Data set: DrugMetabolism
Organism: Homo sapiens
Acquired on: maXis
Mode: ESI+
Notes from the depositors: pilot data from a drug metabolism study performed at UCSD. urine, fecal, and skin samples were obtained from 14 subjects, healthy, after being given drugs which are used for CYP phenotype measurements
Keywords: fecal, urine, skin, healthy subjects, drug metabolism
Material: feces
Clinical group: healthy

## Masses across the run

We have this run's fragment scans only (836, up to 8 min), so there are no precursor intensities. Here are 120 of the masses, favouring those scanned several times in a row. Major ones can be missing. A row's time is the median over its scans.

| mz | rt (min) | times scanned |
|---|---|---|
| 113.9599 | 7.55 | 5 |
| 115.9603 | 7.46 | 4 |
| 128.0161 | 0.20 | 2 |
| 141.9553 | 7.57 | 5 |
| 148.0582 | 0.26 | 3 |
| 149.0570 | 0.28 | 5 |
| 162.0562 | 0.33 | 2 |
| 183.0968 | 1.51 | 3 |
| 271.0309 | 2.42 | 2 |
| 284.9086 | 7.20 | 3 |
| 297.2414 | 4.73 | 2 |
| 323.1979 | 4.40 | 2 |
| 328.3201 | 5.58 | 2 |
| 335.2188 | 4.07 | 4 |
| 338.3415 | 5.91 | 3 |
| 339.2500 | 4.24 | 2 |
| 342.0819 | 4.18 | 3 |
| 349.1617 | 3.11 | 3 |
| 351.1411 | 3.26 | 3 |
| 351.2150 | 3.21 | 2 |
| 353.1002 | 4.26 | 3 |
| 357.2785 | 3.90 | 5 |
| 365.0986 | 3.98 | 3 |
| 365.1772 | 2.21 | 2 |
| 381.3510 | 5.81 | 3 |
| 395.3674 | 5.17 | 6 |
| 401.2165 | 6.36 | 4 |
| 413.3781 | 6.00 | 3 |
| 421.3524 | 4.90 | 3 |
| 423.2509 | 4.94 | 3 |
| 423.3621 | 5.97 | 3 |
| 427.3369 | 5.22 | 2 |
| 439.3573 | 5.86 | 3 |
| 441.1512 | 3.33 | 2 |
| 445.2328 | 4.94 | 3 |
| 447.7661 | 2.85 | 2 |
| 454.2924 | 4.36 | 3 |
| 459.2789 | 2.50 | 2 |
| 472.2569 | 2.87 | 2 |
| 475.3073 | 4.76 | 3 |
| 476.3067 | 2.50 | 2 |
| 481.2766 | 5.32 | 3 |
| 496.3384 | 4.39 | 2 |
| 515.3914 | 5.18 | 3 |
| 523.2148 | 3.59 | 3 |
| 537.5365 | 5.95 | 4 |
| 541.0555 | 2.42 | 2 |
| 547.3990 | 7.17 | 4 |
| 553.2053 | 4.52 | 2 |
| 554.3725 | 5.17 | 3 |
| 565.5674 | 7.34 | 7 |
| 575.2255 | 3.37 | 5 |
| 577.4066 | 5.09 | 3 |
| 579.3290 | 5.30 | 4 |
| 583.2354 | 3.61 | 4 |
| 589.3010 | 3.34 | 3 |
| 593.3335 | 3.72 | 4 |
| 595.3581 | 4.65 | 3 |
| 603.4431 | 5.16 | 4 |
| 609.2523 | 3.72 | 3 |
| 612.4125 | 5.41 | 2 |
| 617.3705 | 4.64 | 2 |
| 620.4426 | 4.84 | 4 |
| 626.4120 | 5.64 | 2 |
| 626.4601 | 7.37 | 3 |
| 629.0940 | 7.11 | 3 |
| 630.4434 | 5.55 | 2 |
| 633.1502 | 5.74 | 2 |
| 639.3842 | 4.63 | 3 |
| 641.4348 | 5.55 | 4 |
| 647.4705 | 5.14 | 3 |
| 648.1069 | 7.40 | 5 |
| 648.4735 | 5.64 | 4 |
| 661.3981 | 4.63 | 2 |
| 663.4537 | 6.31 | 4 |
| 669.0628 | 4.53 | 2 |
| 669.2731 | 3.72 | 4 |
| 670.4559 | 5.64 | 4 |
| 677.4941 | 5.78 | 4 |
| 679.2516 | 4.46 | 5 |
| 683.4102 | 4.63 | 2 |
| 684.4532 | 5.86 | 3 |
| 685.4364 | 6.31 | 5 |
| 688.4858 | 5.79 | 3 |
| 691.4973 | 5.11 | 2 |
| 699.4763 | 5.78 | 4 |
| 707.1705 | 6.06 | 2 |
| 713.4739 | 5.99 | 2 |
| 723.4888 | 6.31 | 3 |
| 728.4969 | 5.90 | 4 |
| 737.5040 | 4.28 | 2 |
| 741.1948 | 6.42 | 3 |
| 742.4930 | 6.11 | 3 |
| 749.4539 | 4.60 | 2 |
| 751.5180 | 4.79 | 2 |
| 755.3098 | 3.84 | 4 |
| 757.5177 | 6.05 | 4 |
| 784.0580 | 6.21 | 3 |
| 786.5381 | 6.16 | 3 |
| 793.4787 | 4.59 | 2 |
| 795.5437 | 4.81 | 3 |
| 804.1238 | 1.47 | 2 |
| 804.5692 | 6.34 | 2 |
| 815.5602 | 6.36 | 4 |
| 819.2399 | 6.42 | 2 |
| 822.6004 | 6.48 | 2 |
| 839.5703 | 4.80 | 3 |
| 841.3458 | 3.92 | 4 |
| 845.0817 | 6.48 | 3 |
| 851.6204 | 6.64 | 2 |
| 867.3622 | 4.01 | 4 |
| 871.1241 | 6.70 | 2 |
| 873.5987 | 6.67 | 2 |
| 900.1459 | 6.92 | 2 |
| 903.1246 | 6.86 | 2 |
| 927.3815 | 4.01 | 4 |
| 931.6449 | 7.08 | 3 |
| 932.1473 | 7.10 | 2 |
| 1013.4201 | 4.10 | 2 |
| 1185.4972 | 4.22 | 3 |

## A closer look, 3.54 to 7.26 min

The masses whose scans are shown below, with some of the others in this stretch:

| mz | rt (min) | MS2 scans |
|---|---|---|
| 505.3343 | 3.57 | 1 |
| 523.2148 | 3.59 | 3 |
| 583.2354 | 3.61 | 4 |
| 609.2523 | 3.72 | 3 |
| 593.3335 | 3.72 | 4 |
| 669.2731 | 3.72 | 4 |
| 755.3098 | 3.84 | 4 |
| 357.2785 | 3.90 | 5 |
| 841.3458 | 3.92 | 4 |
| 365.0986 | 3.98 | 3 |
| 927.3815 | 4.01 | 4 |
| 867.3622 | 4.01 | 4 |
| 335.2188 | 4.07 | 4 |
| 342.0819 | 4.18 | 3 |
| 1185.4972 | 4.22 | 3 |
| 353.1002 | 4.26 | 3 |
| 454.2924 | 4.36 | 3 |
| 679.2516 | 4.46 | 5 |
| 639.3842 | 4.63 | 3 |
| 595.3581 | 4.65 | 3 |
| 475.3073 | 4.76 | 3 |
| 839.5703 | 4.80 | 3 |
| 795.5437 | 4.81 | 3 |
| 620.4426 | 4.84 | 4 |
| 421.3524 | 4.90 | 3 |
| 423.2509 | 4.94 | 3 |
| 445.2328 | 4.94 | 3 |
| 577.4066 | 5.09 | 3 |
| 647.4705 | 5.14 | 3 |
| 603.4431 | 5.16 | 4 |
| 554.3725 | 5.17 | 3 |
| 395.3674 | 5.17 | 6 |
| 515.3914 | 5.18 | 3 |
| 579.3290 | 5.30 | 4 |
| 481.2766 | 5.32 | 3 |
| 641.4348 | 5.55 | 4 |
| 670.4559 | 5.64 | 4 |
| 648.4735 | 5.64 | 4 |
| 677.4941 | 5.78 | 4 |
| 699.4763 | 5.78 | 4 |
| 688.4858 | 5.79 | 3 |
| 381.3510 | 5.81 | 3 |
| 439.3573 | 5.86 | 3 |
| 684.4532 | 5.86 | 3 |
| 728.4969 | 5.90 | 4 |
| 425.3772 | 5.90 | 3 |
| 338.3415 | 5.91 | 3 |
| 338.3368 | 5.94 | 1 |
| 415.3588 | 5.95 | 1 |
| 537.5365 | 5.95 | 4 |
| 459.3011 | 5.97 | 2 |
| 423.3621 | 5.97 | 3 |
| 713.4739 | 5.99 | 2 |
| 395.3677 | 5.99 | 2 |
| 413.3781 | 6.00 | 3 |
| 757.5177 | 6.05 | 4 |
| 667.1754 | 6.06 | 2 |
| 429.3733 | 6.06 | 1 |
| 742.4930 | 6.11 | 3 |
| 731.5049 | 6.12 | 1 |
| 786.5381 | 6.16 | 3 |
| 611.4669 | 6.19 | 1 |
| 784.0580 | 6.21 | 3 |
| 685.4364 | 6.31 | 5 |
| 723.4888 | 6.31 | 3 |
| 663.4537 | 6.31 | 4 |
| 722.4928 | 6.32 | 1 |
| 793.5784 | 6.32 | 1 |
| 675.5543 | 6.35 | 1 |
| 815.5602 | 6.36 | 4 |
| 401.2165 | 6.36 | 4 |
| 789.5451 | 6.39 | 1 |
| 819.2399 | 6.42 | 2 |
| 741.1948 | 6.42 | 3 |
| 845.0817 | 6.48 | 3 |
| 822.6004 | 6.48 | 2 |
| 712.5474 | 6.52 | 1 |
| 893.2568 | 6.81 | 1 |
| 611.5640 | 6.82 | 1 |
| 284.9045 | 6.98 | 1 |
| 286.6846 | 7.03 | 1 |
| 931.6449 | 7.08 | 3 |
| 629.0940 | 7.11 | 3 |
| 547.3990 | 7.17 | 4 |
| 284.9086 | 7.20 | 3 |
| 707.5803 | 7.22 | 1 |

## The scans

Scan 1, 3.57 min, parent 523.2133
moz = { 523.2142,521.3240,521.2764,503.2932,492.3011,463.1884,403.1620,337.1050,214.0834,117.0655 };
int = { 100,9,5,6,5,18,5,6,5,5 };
Best ion formula, uncertain: C24H36NaO11+. This scan alone may not settle the call.

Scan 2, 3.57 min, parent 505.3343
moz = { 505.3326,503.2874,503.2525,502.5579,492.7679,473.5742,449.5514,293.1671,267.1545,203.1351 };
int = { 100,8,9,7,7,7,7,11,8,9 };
Best ion formula, uncertain: C24H50NaO9+. This ion alone may not settle the call.

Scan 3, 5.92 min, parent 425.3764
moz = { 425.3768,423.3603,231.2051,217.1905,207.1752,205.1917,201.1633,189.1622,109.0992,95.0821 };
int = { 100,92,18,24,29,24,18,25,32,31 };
Composition C30H49O+; not identified further.

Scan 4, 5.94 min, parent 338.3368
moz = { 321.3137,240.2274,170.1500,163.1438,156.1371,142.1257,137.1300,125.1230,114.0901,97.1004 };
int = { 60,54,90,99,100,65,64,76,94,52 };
Small ions: 97.1004 C7H13+.

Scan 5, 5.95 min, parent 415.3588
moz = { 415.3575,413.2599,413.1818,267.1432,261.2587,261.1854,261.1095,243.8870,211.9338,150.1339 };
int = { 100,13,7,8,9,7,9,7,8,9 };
Best ion formula, uncertain: C28H47O2+. This scan alone may not settle the call.

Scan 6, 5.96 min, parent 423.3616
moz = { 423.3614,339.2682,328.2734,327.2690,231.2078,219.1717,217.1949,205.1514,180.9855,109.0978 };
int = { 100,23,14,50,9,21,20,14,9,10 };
C30H47O+; most likely C30H46O as [M+H]+. No structure assigned.
Annotated peaks:
- 423.3614 C30H47O+ precursor
- 339.2682 C24H35O+ loss of C6H12
- 327.2690 C23H35O+ loss of C7H12
- 231.2078 C17H27+
- 219.1717 C15H23O+
- 217.1949 C16H25+

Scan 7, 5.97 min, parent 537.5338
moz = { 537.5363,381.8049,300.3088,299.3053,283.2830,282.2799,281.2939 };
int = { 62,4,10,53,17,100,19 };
[M+H]+ of C34H68N2O2; a weak lead is N-[2-(hexadecanoylamino)ethyl]hexadecanamide, CCCCCCCCCCCCCCCC(=O)NCCNC(=O)CCCCCCCCCCCCCCC or something close to it. Likely class: Fatty Acyls.
Annotated peaks:
- 537.5363 C34H69N2O2+ precursor
- 299.3053 C18H39N2O+
- 282.2799 C18H36NO+
- 281.2939 C18H37N2+

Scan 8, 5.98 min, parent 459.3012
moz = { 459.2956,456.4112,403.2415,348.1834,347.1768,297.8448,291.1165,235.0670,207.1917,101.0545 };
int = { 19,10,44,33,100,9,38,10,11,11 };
C28H44O3P+; most likely C28H43O3P as [M+H]+. No structure assigned. Likely class: Benzene and substituted derivatives. This scan alone may not settle the call.
Ranked candidates for C28H43O3P [M+H]+:
- bis(2,4-ditert-butylphenyl) hydrogen phosphite, CC(C)(C)c1ccc(OP(O)Oc2ccc(C(C)(C)C)cc2C(C)(C)C)c(C(C)(C)C)c1, p=0.48
- bis(2,6-ditert-butylphenyl) hydrogen phosphite, CC(C)(C)c1cccc(C(C)(C)C)c1OP(O)Oc1c(C(C)(C)C)cccc1C(C)(C)C, p=0.03
- other, p=0.49
Annotated peaks:
- 459.2956 C28H44O3P+ precursor
- 403.2415 C24H36O3P+ loss of C4H8
- 347.1768 C20H28O3P+

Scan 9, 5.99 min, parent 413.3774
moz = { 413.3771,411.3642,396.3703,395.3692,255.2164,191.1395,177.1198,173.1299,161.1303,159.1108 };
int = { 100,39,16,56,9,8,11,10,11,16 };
Composition C29H49O+; not identified further.

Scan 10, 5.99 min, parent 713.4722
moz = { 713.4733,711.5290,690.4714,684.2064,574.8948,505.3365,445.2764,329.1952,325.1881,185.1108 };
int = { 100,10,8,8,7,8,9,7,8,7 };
Best ion formula, uncertain: C37H71NaO9P+. This ion alone may not settle the call.

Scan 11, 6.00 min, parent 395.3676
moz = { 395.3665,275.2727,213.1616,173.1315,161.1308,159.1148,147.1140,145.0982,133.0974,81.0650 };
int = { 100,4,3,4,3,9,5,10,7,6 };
Best ion formula, uncertain: C29H47+. This scan alone may not settle the call.

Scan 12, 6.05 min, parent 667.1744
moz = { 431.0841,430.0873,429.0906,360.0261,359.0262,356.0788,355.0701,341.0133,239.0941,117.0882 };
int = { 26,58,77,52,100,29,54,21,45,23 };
Likely siloxane background ion. This scan alone may not settle the call.

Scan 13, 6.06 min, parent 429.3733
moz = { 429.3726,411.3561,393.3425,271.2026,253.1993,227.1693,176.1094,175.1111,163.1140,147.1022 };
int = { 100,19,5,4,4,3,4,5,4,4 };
Composition C29H49O2+; not identified further.

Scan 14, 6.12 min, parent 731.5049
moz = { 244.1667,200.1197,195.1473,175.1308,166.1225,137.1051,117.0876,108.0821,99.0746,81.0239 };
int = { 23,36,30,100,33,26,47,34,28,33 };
Best ion formula, uncertain: C41H73NaO7P+. This ion alone may not settle the call.

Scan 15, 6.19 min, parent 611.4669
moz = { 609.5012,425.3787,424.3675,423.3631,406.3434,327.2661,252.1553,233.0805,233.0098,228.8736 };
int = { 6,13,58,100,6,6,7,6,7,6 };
C39H63O5+; most likely C39H62O5 as [M+H]+. No structure assigned. Likely class: Prenol lipids. This scan alone may not settle the call.
Annotated peaks:
- 425.3787 C30H49O+
- 423.3631 C30H47O+
- 327.2661 C23H35O+
- 233.0805 C13H13O4+

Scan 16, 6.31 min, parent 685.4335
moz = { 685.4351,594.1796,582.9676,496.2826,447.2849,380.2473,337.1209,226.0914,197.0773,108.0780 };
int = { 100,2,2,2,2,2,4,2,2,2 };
Composition C42H63NaO4P+; not identified further. This ion alone may not settle the call.

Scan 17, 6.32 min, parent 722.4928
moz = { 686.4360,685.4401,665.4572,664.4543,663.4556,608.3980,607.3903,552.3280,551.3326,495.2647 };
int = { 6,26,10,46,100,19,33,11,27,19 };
Candidate ion formulas, none certain: C37H73NO10P+, score 0.18.

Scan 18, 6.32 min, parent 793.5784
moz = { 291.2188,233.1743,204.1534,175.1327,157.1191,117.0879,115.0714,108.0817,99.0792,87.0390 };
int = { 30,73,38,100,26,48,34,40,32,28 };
Best ion formula, uncertain: C44H83NaO8P+. This ion alone may not settle the call.

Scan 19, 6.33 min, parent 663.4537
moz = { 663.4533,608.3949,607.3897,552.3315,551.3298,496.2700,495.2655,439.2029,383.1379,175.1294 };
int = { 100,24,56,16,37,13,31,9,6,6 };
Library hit: Tris(2,4-di-tert-butylphenyl)phosphate; C42H63O4P; [M+H]+; CC(C)(C)c1ccc(OP(=O)(Oc2ccc(C(C)(C)C)cc2C(C)(C)C)Oc2ccc(C(C)(C)C)cc2C(C)(C)C)c(C(C)(C)C)c1.
Annotated peaks:
- 663.4533 C42H64O4P+ precursor
- 607.3897 C38H56O4P+ loss of C4H8
- 551.3298 C34H48O4P+
- 495.2655 C30H40O4P+
- 439.2029 C26H32O4P+
- 383.1379 C22H24O4P+

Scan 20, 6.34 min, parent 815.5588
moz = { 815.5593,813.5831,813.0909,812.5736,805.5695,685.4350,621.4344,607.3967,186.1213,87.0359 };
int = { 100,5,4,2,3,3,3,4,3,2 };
Best ion formula, uncertain: C46H81NaO8P+. This ion alone may not settle the call.

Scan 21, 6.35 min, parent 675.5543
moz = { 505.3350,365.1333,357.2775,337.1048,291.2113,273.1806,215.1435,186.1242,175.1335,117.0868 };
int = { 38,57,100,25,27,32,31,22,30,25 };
Best ion formula, uncertain: C42H75O6+. This scan alone may not settle the call. Some main peaks are unassigned, so the spectrum may be mixed.

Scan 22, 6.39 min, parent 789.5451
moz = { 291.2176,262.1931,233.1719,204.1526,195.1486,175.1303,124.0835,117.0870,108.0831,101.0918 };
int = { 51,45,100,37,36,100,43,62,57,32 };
Best ion formula, uncertain: C46H78O8P+. This ion alone may not settle the call. Some main peaks are unassigned, so the spectrum may be mixed.

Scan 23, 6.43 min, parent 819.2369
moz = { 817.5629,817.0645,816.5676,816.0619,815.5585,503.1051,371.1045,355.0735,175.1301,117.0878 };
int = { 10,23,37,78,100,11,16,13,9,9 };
Likely siloxane background ion. This scan alone may not settle the call.

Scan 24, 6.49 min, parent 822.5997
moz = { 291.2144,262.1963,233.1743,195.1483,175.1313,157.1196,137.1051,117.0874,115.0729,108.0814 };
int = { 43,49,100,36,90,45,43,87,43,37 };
Small ions: 108.0814 C7H10N+.

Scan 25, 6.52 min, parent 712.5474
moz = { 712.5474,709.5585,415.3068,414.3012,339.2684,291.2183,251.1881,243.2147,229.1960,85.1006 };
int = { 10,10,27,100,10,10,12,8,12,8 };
C44H74NO6+; most likely C44H73NO6 as [M+H]+. No structure assigned. Likely class: Steroids and steroid derivatives. This scan alone may not settle the call.
Ranked candidates for C44H73NO6 [M+H]+:
- CCCCCC=CCC=CCCCCCCCC(=O)OC1CCC2(C)C(CCC3C2CC(O)C2(C)C(C(C)CCC(=O)NCC(=O)O)CCC32)C1, p=0.43
- other, p=0.57
Annotated peaks:
- 712.5474 C44H74NO6+ precursor
- 414.3012 C26H40NO3+
- 339.2684 C24H35O+
- 229.1960 C17H25+
- 85.1006 C6H13+

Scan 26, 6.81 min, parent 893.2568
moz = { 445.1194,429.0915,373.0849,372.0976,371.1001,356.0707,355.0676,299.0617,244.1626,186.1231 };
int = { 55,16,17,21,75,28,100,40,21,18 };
Likely siloxane background ion. This scan alone may not settle the call.

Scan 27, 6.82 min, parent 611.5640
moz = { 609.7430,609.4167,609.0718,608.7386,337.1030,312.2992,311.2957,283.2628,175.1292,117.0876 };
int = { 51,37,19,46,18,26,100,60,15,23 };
Best ion formula, uncertain: C38H75O5+. Some main peaks are unassigned, so the spectrum may be mixed.

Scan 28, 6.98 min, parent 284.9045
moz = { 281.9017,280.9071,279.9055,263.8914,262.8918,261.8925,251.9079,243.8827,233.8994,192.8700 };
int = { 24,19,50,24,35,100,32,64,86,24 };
Likely inorganic or metal-containing ion.

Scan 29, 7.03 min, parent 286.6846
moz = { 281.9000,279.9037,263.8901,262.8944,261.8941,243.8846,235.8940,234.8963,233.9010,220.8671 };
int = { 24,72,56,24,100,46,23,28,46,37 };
Likely inorganic or metal-containing ion.

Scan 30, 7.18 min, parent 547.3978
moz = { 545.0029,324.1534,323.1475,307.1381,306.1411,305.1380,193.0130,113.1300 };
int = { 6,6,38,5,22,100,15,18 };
[M+H]+ of C33H54O6; a weak lead is Tris(2-ethylhexyl)trimellitate, CCCCC(CC)COC(=O)c1ccc(C(=O)OCC(CC)CCCC)c(C(=O)OCC(CC)CCCC)c1 or something close to it. This scan alone may not settle the call.
Ranked candidates for C33H54O6 [M+H]+:
- Tris(2-ethylhexyl)trimellitate, CCCCC(CC)COC(=O)c1ccc(C(=O)OCC(CC)CCCC)c(C(=O)OCC(CC)CCCC)c1, p=0.34
- trioctyl benzene-1,2,4-tricarboxylate, CCCCCCCCOC(=O)c1ccc(C(=O)OCCCCCCCC)c(C(=O)OCCCCCCCC)c1, p=0.15
- CCCCCC(C)COC(=O)c1ccc(C(=O)OCCC(C)CCCC)c(C(=O)OCCCCC(C)CC)c1, p=0.04
- tris(2-methylheptyl) benzene-1,2,4-tricarboxylate, CCCCCC(C)COC(=O)c1ccc(C(=O)OCC(C)CCCCC)c(C(=O)OCC(C)CCCCC)c1, p=0.04
- trioctan-2-yl benzene-1,2,4-tricarboxylate, CCCCCCC(C)OC(=O)c1ccc(C(=O)OC(C)CCCCCC)c(C(=O)OC(C)CCCCCC)c1, p=0.03
- other, p=0.40
Annotated peaks:
- 323.1475 C17H23O6+
- 305.1380 C17H21O5+
- 193.0130 C9H5O5+

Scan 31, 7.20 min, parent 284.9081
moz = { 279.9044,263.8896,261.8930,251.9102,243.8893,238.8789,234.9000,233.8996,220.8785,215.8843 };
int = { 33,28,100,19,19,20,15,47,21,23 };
Likely inorganic or metal-containing ion.

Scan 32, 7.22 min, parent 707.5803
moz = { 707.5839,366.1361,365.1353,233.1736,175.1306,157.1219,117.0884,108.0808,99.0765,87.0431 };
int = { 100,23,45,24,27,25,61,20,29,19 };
Small ions: 108.0808 C7H10N+, 87.0431 C4H7O2+.

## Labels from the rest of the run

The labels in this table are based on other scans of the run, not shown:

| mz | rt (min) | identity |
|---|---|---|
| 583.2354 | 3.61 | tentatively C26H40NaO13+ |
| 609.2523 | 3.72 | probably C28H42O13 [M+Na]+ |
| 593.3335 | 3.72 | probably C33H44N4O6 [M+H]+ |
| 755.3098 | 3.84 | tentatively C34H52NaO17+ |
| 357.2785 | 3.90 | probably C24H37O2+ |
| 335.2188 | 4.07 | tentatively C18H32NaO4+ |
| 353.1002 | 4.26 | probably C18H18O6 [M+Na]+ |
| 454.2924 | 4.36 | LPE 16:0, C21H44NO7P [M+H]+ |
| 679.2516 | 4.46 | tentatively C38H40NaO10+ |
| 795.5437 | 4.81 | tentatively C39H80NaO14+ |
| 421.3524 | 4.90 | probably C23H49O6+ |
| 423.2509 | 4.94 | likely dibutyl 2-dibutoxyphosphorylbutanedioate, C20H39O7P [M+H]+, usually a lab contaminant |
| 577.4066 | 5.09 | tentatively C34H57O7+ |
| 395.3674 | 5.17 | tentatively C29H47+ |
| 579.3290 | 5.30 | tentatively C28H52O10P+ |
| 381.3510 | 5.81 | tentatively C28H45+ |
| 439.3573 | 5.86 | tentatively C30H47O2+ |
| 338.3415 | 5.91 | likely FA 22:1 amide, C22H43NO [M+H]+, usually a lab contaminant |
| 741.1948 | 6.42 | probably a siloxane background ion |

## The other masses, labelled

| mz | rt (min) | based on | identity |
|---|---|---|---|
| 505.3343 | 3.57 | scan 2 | tentatively C24H50NaO9+ |
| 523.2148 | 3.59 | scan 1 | tentatively C24H36NaO11+ |
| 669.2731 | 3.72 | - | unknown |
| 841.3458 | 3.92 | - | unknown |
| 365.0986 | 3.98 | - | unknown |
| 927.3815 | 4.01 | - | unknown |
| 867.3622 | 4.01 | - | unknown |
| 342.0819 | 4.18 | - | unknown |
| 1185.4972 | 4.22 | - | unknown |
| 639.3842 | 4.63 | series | likely an ethoxylated polymer, in a series 44.026 Da apart in neutral mass |
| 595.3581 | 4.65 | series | likely an ethoxylated polymer, in a series 44.026 Da apart in neutral mass |
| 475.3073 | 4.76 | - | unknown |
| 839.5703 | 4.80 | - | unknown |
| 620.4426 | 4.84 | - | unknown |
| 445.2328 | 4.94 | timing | probably [M+Na]+ of the molecule that gives 423.2509 (likely dibutyl 2-dibutoxyphosphorylbutanedioate), usually a lab contaminant |
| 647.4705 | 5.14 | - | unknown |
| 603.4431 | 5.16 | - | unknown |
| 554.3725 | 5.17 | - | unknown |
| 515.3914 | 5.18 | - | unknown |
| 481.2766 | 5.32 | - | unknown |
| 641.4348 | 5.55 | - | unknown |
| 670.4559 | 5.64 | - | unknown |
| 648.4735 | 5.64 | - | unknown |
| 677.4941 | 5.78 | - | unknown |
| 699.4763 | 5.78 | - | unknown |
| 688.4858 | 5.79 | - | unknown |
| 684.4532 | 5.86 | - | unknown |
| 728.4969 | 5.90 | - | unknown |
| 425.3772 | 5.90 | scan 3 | probably C30H49O+ |
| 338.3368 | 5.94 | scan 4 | unknown |
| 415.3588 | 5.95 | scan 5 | tentatively C28H47O2+ |
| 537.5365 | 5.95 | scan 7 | tentatively N-[2-(hexadecanoylamino)ethyl]hexadecanamide or an isomer, C34H68N2O2 [M+H]+, usually a lab contaminant |
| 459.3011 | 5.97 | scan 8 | probably C28H43O3P [M+H]+ |
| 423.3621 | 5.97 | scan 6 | probably C30H46O [M+H]+ |
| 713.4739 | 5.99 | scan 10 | tentatively C37H71NaO9P+ |
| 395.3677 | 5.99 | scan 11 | tentatively C29H47+ |
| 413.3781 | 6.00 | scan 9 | probably C29H49O+ |
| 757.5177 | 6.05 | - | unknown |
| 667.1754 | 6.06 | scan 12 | probably a siloxane background ion |
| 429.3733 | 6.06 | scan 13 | probably C29H49O2+ |
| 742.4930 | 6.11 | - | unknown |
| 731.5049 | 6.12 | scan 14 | tentatively C41H73NaO7P+ |
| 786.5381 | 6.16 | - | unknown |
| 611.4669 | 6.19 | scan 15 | probably C39H62O5 [M+H]+ |
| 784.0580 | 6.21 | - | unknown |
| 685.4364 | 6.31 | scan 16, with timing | probably [M+Na]+ of the molecule that gives 663.4537 (putatively Tris(2,4-di-tert-butylphenyl)phosphate), usually a lab contaminant |
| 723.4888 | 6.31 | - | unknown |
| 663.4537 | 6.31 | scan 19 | putatively Tris(2,4-di-tert-butylphenyl)phosphate, C42H63O4P [M+H]+, usually a lab contaminant |
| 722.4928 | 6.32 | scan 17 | unknown |
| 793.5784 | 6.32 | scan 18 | tentatively C44H83NaO8P+ |
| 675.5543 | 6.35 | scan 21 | tentatively C42H75O6+ (the spectrum may be mixed) |
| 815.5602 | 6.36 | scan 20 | tentatively C46H81NaO8P+ |
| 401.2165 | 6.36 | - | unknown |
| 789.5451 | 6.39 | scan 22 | tentatively C46H78O8P+ (the spectrum may be mixed) |
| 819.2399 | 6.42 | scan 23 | probably a siloxane background ion |
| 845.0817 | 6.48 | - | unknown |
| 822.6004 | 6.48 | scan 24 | unknown |
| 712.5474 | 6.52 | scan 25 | probably C44H73NO6 [M+H]+ |
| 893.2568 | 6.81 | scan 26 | probably a siloxane background ion |
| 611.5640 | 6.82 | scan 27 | tentatively C38H75O5+ (the spectrum may be mixed) |
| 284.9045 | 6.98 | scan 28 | probably an inorganic or metal-containing ion |
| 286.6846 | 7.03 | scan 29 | probably an inorganic or metal-containing ion |
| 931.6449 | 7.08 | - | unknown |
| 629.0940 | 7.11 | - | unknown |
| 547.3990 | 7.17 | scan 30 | tentatively Tris(2-ethylhexyl)trimellitate or an isomer, C33H54O6 [M+H]+, usually a lab contaminant |
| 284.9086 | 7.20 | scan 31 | probably an inorganic or metal-containing ion |
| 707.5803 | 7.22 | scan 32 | unknown |

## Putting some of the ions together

- At 4.94 min, 2 masses probably come from one molecule, likely dibutyl 2-dibutoxyphosphorylbutanedioate (C20H39O7P), usually a lab contaminant: 423.2509 [M+H]+ and 445.2328 [M+Na]+.
- At 6.31 min, 2 masses probably come from one molecule, putatively Tris(2,4-di-tert-butylphenyl)phosphate (C42H63O4P), usually a lab contaminant: 663.4537 [M+H]+ and 685.4364 [M+Na]+.